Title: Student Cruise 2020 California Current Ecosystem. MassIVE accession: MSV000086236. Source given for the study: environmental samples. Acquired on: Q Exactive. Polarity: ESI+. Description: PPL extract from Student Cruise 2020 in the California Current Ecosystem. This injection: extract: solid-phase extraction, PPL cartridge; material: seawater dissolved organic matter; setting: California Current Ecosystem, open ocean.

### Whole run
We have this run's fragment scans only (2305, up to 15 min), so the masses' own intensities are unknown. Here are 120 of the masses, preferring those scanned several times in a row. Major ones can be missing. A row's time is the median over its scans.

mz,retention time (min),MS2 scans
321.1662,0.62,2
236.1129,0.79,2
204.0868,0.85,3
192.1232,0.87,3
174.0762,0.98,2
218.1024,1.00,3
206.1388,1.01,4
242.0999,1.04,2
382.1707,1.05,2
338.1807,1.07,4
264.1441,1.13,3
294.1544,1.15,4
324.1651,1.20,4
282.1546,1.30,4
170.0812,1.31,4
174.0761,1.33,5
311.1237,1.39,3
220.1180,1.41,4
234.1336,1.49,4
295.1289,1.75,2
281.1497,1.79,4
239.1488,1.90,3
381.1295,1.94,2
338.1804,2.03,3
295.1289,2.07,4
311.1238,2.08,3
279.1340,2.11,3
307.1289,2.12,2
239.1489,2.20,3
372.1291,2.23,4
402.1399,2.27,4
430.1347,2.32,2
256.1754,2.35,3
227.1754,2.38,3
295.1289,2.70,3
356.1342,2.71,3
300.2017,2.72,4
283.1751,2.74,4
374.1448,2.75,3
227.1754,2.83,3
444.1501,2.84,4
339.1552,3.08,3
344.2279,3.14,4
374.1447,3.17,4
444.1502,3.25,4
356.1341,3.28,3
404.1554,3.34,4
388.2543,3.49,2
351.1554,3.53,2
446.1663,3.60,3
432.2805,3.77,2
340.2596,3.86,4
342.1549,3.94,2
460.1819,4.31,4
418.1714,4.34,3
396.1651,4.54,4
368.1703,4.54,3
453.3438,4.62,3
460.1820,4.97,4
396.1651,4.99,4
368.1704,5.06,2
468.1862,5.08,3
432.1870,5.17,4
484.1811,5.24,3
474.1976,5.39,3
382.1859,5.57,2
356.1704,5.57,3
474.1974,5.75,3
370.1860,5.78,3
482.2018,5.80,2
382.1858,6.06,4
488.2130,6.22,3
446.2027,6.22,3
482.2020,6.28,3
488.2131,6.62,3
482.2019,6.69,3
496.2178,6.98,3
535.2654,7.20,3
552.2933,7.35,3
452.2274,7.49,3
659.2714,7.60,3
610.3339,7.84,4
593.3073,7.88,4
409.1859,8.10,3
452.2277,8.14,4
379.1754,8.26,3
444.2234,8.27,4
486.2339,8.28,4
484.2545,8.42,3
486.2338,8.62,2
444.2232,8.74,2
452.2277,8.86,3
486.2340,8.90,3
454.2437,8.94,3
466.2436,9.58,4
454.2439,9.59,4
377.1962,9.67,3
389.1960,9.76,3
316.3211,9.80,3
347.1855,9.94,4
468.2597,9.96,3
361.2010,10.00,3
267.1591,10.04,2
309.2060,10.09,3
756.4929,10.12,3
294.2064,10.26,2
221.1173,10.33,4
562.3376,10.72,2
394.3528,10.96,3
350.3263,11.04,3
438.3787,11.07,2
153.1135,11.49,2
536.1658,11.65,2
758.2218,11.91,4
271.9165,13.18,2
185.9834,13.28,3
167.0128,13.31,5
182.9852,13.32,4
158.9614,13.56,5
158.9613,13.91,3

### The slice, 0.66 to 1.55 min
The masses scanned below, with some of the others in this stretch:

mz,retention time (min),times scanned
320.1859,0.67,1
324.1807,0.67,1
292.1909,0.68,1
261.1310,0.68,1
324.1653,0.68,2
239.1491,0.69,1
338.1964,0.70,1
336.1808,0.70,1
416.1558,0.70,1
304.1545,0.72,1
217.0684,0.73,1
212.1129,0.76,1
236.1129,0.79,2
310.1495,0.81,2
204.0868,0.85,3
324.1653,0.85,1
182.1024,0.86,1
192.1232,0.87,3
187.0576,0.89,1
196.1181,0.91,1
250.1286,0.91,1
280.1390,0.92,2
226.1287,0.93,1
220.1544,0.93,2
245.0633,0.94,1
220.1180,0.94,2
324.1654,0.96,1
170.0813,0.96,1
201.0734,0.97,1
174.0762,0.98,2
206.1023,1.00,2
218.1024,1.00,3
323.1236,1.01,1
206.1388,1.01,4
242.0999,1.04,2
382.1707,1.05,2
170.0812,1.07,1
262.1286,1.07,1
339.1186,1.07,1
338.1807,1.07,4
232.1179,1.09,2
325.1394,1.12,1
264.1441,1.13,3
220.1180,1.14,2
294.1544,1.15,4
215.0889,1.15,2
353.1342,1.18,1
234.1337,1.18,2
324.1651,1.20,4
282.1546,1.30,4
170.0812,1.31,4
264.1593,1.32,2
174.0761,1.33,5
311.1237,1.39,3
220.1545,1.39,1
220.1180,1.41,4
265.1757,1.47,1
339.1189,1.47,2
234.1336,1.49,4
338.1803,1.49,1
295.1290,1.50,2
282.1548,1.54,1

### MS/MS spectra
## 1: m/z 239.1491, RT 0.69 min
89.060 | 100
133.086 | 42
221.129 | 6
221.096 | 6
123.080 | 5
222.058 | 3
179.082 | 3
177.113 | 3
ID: Likely pentaethylene glycol, OCCOCCOCCOCCOCCO (C10H22O6, [M+H]+). Class: Organooxygen compounds.
Annotated peaks: m/z 89.060 C4H9O2+; m/z 123.080 C8H11O+; m/z 133.086 C6H13O3+
Candidates for C10H22O6 [M+H]+, with the chance of each: pentaethylene glycol, OCCOCCOCCOCCOCCO: 0.81; not listed: 0.19

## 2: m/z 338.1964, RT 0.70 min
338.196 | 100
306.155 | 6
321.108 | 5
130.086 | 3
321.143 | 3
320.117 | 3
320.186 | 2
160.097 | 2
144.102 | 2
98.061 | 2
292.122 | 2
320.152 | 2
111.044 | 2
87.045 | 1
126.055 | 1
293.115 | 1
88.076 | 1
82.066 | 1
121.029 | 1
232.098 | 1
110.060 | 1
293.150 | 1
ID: Best ion formula, uncertain: C18H28NO5+. Another ion of the same compound would help confirm this.
Annotated peaks: m/z 82.066 C5H8N+; m/z 87.045 C4H7O2+; m/z 88.076 C4H10NO+; m/z 98.061 C5H8NO+; m/z 110.060 C6H8NO+; m/z 111.044 C6H7O2+; m/z 121.029 C7H5O2+; m/z 126.055 C6H8NO2+; m/z 130.086 C6H12NO2+; m/z 144.102 C7H14NO2+; m/z 160.097 C7H14NO3+; m/z 320.186 C18H26NO4+ (loss of H2O); m/z 338.196 C18H28NO5+ (precursor)

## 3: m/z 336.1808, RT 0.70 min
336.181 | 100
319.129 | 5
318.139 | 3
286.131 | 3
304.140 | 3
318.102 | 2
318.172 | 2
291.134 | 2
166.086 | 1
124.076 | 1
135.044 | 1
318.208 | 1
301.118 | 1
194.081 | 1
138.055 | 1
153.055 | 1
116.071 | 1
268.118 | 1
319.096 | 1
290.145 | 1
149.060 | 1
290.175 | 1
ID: Best ion formula, uncertain: C18H26NO5+.

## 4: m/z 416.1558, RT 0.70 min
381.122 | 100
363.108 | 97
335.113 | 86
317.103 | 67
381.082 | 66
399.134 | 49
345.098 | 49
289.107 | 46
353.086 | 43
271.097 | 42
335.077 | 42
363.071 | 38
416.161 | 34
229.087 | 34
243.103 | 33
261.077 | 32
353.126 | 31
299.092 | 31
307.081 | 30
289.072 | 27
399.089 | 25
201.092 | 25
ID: Likely formula C18H22O10 ([M+NH4]+, ion C18H26NO10+).
Annotated peaks: m/z 201.092 C13H13O2+; m/z 243.103 C15H15O3+; m/z 271.097 C16H15O4+; m/z 289.072 C15H13O6+; m/z 299.092 C17H15O5+; m/z 317.103 C17H17O6+; m/z 335.077 C16H15O8+; m/z 335.113 C17H19O7+; m/z 345.098 C18H17O7+; m/z 353.126 C17H21O8+ (loss of CH5NO2); m/z 363.108 C18H19O8+ (loss of 2 H2O + NH3); m/z 416.161 C18H26NO10+ (precursor)

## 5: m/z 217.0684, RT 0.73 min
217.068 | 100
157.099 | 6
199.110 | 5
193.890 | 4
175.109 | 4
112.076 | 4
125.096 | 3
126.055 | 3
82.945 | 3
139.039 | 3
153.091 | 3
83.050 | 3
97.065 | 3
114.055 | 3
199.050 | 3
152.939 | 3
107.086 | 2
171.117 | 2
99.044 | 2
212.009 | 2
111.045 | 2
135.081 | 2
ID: Composition C7H14NaO6+; not identified further. Another ion of the same compound would help confirm this.

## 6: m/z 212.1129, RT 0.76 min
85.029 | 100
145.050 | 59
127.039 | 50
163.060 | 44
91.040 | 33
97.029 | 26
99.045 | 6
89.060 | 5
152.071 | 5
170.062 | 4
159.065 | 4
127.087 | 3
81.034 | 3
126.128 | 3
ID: [M+NH4]+ of C7H14O6; a weak lead is Methyl beta-galactoside, COC1OC(CO)C(O)C(O)C1O or something close to it. Class: Organooxygen compounds.
Annotated peaks: m/z 85.029 C4H5O2+; m/z 89.060 C4H9O2+; m/z 91.040 C3H7O3+; m/z 97.029 C5H5O2+; m/z 99.045 C5H7O2+; m/z 127.039 C6H7O3+; m/z 145.050 C6H9O4+; m/z 163.060 C6H11O5+

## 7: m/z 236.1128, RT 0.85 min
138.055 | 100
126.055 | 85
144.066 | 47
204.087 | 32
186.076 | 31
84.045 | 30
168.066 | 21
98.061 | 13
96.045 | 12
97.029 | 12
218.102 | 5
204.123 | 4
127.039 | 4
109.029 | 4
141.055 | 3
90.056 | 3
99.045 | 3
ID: [M+H]+ of C9H17NO6; probably Methyl 2-acetamido-2-deoxy-glucopyranoside, COC1OC(CO)C(O)C(O)C1NC(C)=O or a near isomer. Class: Organooxygen compounds.
Annotated peaks: m/z 84.045 C4H6NO+; m/z 96.045 C5H6NO+; m/z 97.029 C5H5O2+; m/z 98.061 C5H8NO+; m/z 109.029 C6H5O2+; m/z 126.055 C6H8NO2+; m/z 127.039 C6H7O3+; m/z 138.055 C7H8NO2+; m/z 144.066 C6H10NO3+ (loss of C3H8O3); m/z 168.066 C8H10NO3+; m/z 186.076 C8H12NO4+; m/z 204.087 C8H14NO5+ (loss of CH4O)

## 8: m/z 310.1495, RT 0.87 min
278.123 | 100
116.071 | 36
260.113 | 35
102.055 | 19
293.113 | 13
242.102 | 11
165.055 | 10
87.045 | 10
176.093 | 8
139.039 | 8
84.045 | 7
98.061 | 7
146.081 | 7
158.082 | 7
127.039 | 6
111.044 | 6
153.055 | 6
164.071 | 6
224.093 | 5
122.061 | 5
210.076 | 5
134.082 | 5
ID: Likely formula C12H23NO8 ([M+H]+, ion C12H24NO8+).

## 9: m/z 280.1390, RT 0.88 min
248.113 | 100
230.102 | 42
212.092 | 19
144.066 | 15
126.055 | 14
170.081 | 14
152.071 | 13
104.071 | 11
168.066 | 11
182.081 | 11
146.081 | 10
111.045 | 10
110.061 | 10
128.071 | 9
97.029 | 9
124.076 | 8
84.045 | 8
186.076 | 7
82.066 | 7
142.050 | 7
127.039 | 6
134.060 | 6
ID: Likely formula C11H21NO7 ([M+H]+, ion C11H22NO7+).

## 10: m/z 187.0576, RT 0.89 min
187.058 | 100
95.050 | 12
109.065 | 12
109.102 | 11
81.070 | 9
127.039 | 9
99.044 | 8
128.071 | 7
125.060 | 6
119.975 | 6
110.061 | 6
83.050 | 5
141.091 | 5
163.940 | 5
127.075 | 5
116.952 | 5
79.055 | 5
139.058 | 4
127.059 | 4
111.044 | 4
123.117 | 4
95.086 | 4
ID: Composition C6H12NaO5+; not identified further. This scan alone may not settle the call.

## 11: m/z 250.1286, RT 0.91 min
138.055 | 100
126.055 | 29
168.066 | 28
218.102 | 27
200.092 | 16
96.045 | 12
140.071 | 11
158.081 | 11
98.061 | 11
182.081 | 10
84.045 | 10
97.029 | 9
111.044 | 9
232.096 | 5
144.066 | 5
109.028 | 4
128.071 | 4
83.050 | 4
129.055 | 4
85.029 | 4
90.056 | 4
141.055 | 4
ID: [M+H]+ of C10H19NO6; a weak lead is COC1OC(CO)C(OC)C(O)C1NC(C)=O or something close to it. Class: Organooxygen compounds.
Annotated peaks: m/z 84.045 C4H6NO+; m/z 96.045 C5H6NO+; m/z 97.029 C5H5O2+; m/z 98.061 C5H8NO+; m/z 109.028 C6H5O2+; m/z 111.044 C6H7O2+; m/z 126.055 C6H8NO2+; m/z 128.071 C6H10NO2+; m/z 138.055 C7H8NO2+; m/z 140.071 C7H10NO2+; m/z 144.066 C6H10NO3+; m/z 158.081 C7H12NO3+ (loss of C3H8O3); m/z 168.066 C8H10NO3+; m/z 182.081 C9H12NO3+; m/z 200.092 C9H14NO4+; m/z 218.102 C9H16NO5+ (loss of CH4O)

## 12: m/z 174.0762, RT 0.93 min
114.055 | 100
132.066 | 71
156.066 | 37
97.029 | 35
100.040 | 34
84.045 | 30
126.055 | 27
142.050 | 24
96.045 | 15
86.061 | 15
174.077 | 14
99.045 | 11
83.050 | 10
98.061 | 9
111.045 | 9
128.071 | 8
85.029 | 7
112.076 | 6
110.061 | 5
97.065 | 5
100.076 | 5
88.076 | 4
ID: Composition C7H12NO4+; not identified further. This scan alone may not settle the call.
Annotated peaks: m/z 83.050 C5H7O+ (loss of C2H5NO3); m/z 84.045 C4H6NO+ (loss of C3H6O3); m/z 85.029 C4H5O2+ (loss of C3H7NO2); m/z 86.061 C4H8NO+ (loss of C3H4O3); m/z 88.076 C4H10NO+ (loss of C3H2O3); m/z 96.045 C5H6NO+ (loss of C2H6O3); m/z 97.029 C5H5O2+ (loss of C2H7NO2); m/z 97.065 C6H9O+ (loss of CH3NO3); m/z 98.061 C5H8NO+ (loss of C2H4O3); m/z 99.045 C5H7O2+ (loss of C2H5NO2); m/z 100.040 C4H6NO2+ (loss of C3H6O2); m/z 100.076 C5H10NO+ (loss of C2H2O3); m/z 110.061 C6H8NO+ (loss of CH2O2 + H2O); m/z 111.045 C6H7O2+ (loss of CH5NO2); m/z 112.076 C6H10NO+ (loss of CH2O3); m/z 114.055 C5H8NO2+ (loss of C2H4O2); m/z 126.055 C6H8NO2+ (loss of CH4O2); m/z 128.071 C6H10NO2+ (loss of CH2O2); m/z 132.066 C5H10NO3+ (loss of C2H2O); m/z 142.050 C6H8NO3+ (loss of CH4O); m/z 156.066 C7H10NO3+ (loss of H2O); m/z 174.077 C7H12NO4+ (precursor)

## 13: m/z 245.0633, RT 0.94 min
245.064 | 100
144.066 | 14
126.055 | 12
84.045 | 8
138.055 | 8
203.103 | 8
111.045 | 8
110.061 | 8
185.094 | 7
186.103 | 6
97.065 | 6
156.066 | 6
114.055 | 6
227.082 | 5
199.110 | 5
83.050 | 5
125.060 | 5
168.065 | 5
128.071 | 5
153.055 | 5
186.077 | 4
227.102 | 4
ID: Best ion formula, uncertain: C8H14NaO7+. Another ion of the same compound would help confirm this.

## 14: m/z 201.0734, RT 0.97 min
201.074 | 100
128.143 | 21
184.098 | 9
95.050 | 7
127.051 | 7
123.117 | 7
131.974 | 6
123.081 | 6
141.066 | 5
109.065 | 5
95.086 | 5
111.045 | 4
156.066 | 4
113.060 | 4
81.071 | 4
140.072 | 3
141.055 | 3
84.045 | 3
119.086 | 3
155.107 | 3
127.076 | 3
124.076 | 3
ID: Best ion formula, uncertain: C7H14NaO5+. This scan alone may not settle the call.

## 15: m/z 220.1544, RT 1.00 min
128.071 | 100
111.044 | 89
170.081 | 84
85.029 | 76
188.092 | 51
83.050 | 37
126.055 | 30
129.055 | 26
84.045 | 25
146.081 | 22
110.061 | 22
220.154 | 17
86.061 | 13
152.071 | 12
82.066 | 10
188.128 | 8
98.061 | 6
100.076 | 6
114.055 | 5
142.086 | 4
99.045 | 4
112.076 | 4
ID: Likely formula C10H21NO4 ([M+H]+, ion C10H22NO4+).

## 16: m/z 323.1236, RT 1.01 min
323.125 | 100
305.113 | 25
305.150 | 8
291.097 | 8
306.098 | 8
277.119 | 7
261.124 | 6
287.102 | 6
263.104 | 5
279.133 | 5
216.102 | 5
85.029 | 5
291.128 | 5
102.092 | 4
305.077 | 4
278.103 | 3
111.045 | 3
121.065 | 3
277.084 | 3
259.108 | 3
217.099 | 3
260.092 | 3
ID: Likely formula C15H18N2O6 ([M+H]+, ion C15H19N2O6+).
Annotated peaks: m/z 85.029 C4H5O2+; m/z 102.092 C5H12NO+; m/z 111.045 C6H7O2+; m/z 121.065 C8H9O+; m/z 217.099 C12H13N2O2+; m/z 259.108 C14H15N2O3+ (loss of CH2O2 + H2O); m/z 261.124 C14H17N2O3+ (loss of CH2O3); m/z 263.104 C13H15N2O4+ (loss of C2H4O2); m/z 277.084 C13H13N2O5+ (loss of C2H6O); m/z 277.119 C14H17N2O4+ (loss of CH2O2); m/z 278.103 C14H16NO5+ (loss of CH3NO); m/z 305.113 C15H17N2O5+ (loss of H2O); m/z 306.098 C15H16NO6+ (loss of NH3); m/z 323.125 C15H19N2O6+ (precursor)

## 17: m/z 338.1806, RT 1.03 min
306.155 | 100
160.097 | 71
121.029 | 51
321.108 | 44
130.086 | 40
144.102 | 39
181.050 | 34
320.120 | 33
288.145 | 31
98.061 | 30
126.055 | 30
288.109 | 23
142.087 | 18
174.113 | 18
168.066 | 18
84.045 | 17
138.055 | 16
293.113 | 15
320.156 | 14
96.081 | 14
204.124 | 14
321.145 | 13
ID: Likely formula C14H27NO8 ([M+H]+, ion C14H28NO8+). Class: Organooxygen compounds.
Annotated peaks: m/z 84.045 C4H6NO+; m/z 96.081 C6H10N+; m/z 98.061 C5H8NO+; m/z 121.029 C7H5O2+; m/z 126.055 C6H8NO2+; m/z 130.086 C6H12NO2+; m/z 138.055 C7H8NO2+; m/z 142.087 C7H12NO2+; m/z 144.102 C7H14NO2+; m/z 160.097 C7H14NO3+; m/z 168.066 C8H10NO3+; m/z 174.113 C8H16NO3+; m/z 181.050 C9H9O4+; m/z 204.124 C9H18NO4+; m/z 288.145 C13H22NO6+

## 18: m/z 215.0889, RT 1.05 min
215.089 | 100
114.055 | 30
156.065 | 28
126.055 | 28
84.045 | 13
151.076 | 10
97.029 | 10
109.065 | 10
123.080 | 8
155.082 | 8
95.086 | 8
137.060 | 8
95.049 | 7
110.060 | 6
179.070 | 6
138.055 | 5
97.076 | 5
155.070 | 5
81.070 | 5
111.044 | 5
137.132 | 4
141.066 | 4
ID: Best ion formula, uncertain: C8H16NaO5+. This scan alone may not settle the call.

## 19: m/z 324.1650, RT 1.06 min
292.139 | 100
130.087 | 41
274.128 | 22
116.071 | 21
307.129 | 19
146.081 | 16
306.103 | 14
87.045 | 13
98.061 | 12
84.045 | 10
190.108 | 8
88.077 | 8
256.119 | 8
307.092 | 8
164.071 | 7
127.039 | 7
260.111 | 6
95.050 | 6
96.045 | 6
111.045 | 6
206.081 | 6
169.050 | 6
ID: Likely formula C13H25NO8 ([M+H]+, ion C13H26NO8+).

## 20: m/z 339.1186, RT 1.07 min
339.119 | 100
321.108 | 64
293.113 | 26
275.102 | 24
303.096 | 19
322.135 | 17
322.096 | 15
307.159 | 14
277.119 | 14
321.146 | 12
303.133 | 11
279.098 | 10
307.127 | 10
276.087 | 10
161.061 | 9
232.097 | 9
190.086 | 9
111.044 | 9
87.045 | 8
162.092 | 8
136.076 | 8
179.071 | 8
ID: Likely formula C15H18N2O7 ([M+H]+, ion C15H19N2O7+).
Annotated peaks: m/z 87.045 C4H7O2+; m/z 111.044 C6H7O2+; m/z 136.076 C8H10NO+; m/z 161.061 C10H9O2+; m/z 162.092 C10H12NO+; m/z 179.071 C10H11O3+; m/z 232.097 C13H14NO3+; m/z 275.102 C11H17NO7+•; m/z 277.119 C14H17N2O4+ (loss of CH2O3); m/z 279.098 C13H15N2O5+ (loss of C2H4O2); m/z 293.113 C14H17N2O5+ (loss of CH2O2); m/z 321.108 C15H17N2O6+ (loss of H2O); m/z 339.119 C15H19N2O7+ (precursor)

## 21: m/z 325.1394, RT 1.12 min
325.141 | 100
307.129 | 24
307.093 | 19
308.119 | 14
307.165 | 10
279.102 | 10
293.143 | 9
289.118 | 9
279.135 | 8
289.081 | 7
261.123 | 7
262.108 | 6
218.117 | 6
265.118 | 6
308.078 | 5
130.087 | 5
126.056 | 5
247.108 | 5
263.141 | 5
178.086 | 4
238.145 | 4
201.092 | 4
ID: Composition C15H21N2O6+; not identified further. Another ion of the same compound would help confirm this.

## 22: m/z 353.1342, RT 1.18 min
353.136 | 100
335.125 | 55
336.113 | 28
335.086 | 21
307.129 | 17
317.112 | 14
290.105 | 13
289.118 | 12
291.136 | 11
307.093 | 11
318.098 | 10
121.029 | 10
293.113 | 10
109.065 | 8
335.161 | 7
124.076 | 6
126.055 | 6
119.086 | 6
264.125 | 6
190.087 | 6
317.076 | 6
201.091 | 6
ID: Best ion formula, uncertain: C16H21N2O7+.
Annotated peaks: m/z 109.065 C7H9O+; m/z 119.086 C9H11+; m/z 121.029 C7H5O2+; m/z 124.076 C7H10NO+; m/z 126.055 C6H8NO2+; m/z 190.087 C11H12NO2+; m/z 289.118 C12H19NO7+•; m/z 307.093 C14H15N2O6+ (loss of C2H6O); m/z 307.129 C15H19N2O5+ (loss of CH2O2); m/z 318.098 C16H16NO6+ (loss of H2O + NH3); m/z 335.125 C16H19N2O6+ (loss of H2O); m/z 353.136 C16H21N2O7+ (precursor)

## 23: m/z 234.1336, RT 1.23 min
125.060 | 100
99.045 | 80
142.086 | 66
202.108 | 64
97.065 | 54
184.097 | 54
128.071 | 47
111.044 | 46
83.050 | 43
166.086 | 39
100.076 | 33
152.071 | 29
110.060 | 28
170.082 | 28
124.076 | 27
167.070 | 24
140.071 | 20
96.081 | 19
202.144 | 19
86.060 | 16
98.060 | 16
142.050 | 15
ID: [M+H]+ of C10H19NO5; a weak lead is N-(4-hydroxy-2,5-dimethoxy-6-methyloxan-3-yl)acetamide, COC1OC(C)C(OC)C(O)C1NC(C)=O or something close to it. Class: Organooxygen compounds.
Annotated peaks: m/z 83.050 C5H7O+; m/z 86.060 C4H8NO+; m/z 96.081 C6H10N+; m/z 97.065 C6H9O+; m/z 98.060 C5H8NO+; m/z 99.045 C5H7O2+; m/z 100.076 C5H10NO+; m/z 110.060 C6H8NO+; m/z 111.044 C6H7O2+; m/z 124.076 C7H10NO+; m/z 125.060 C7H9O2+; m/z 128.071 C6H10NO2+; m/z 140.071 C7H10NO2+; m/z 142.086 C7H12NO2+ (loss of C3H8O3); m/z 152.071 C8H10NO2+; m/z 166.086 C9H12NO2+; m/z 167.070 C9H11O3+; m/z 170.082 C8H12NO3+; m/z 184.097 C9H14NO3+; m/z 202.108 C9H16NO4+ (loss of CH4O)

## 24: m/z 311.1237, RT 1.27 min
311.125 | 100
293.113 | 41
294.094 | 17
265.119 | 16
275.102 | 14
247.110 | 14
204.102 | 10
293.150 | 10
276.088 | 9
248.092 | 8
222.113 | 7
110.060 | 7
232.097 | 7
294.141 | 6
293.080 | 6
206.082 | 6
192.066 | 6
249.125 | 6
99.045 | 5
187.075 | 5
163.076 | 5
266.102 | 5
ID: Likely formula C14H18N2O6 ([M+H]+, ion C14H19N2O6+).

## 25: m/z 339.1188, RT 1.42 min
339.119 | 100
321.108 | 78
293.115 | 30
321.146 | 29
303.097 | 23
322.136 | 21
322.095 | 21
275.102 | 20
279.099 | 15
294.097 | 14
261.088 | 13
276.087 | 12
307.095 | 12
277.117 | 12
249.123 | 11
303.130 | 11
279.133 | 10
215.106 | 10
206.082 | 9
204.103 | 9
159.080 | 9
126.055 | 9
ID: Likely formula C15H18N2O7 ([M+H]+, ion C15H19N2O7+).

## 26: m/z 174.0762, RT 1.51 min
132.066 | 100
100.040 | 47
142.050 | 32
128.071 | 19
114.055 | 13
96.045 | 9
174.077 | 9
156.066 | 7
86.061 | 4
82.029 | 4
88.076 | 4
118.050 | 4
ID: Likely formula C7H11NO4 ([M+H]+, ion C7H12NO4+).
Annotated peaks: m/z 86.061 C4H8NO+ (loss of C3H4O3); m/z 96.045 C5H6NO+ (loss of C2H6O3); m/z 100.040 C4H6NO2+ (loss of C3H6O2); m/z 114.055 C5H8NO2+ (loss of C2H4O2); m/z 128.071 C6H10NO2+ (loss of CH2O2); m/z 132.066 C5H10NO3+ (loss of C2H2O); m/z 142.050 C6H8NO3+ (loss of CH4O); m/z 156.066 C7H10NO3+ (loss of H2O); m/z 174.077 C7H12NO4+ (precursor)

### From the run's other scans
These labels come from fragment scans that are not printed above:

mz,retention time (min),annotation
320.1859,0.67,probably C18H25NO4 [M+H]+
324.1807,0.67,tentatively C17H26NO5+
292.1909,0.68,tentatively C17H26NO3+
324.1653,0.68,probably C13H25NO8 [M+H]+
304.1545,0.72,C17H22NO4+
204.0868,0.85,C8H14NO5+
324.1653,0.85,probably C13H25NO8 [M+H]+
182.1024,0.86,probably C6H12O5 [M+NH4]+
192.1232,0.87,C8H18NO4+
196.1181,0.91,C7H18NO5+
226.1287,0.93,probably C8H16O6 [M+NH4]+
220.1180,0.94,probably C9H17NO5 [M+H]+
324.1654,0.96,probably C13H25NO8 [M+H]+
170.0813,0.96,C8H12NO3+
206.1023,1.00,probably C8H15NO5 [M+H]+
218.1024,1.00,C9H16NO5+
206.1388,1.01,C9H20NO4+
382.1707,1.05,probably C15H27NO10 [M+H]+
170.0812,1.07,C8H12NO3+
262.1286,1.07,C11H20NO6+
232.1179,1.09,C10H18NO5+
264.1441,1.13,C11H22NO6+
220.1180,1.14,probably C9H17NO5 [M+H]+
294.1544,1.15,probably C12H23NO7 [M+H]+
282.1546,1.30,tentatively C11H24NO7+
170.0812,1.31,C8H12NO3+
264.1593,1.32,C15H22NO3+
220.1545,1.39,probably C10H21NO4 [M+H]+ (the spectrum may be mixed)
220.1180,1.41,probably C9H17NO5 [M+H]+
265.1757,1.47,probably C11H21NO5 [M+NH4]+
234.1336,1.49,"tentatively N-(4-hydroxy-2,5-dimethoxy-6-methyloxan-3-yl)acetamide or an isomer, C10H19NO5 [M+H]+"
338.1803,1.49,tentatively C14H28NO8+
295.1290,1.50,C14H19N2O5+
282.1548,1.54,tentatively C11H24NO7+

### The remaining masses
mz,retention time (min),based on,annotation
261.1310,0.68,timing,"probably [M+Na]+ of the molecule that gives 239.1491 (likely pentaethylene glycol), usually a lab contaminant"
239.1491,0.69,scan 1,"likely pentaethylene glycol, C10H22O6 [M+H]+, usually a lab contaminant"
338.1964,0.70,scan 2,tentatively C18H28NO5+
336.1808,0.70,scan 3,tentatively C18H26NO5+
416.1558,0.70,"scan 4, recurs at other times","probably C18H22O10 [M+NH4]+ (perhaps background, or a peak's tail)"
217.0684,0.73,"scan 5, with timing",probably [M+Na]+ of the molecule that gives 212.1129 (tentatively Methyl beta-galactoside or an isomer)
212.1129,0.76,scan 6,"tentatively Methyl beta-galactoside or an isomer, C7H14O6 [M+NH4]+"
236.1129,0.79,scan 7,"likely Methyl 2-acetamido-2-deoxy-glucopyranoside or an isomer, C9H17NO6 [M+H]+"
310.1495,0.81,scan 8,probably C12H23NO8 [M+H]+
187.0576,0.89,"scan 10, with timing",probably [M+Na]+ of the molecule that gives 182.1024 (C6H12O5)
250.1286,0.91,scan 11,"tentatively COC1OC(CO)C(OC)C(O)C1NC(C)=O or an isomer, C10H19NO6 [M+H]+"
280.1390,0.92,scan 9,probably C11H21NO7 [M+H]+
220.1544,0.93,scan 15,probably C10H21NO4 [M+H]+
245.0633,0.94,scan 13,tentatively C8H14NaO7+
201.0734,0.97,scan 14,tentatively C7H14NaO5+
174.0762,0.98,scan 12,probably C7H12NO4+
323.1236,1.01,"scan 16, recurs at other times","probably C15H18N2O6 [M+H]+ (perhaps background, or a peak's tail)"
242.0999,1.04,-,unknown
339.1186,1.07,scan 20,probably C15H18N2O7 [M+H]+
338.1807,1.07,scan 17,probably C14H27NO8 [M+H]+
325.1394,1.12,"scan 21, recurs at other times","probably C15H21N2O6+ (perhaps background, or a peak's tail)"
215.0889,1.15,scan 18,tentatively C8H16NaO5+
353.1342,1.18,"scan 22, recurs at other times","tentatively C16H21N2O7+ (perhaps background, or a peak's tail)"
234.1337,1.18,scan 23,"tentatively N-(4-hydroxy-2,5-dimethoxy-6-methyloxan-3-yl)acetamide or an isomer, C10H19NO5 [M+H]+"
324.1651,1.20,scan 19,probably C13H25NO8 [M+H]+
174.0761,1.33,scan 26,probably C7H11NO4 [M+H]+
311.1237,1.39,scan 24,probably C14H18N2O6 [M+H]+
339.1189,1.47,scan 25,probably C15H18N2O7 [M+H]+

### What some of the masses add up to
- At 0.69 min, 2 masses probably come from one molecule, likely pentaethylene glycol (C10H22O6), usually a lab contaminant: 239.1491 [M+H]+ and 261.1310 [M+Na]+.
- At 0.76 min, 2 masses probably come from one molecule, tentatively Methyl beta-galactoside or an isomer (C7H14O6): 212.1129 [M+NH4]+ and 217.0684 [M+Na]+.
- At 0.86 min, 2 masses probably come from one molecule, C6H12O5: 182.1024 [M+NH4]+ and 187.0576 [M+Na]+.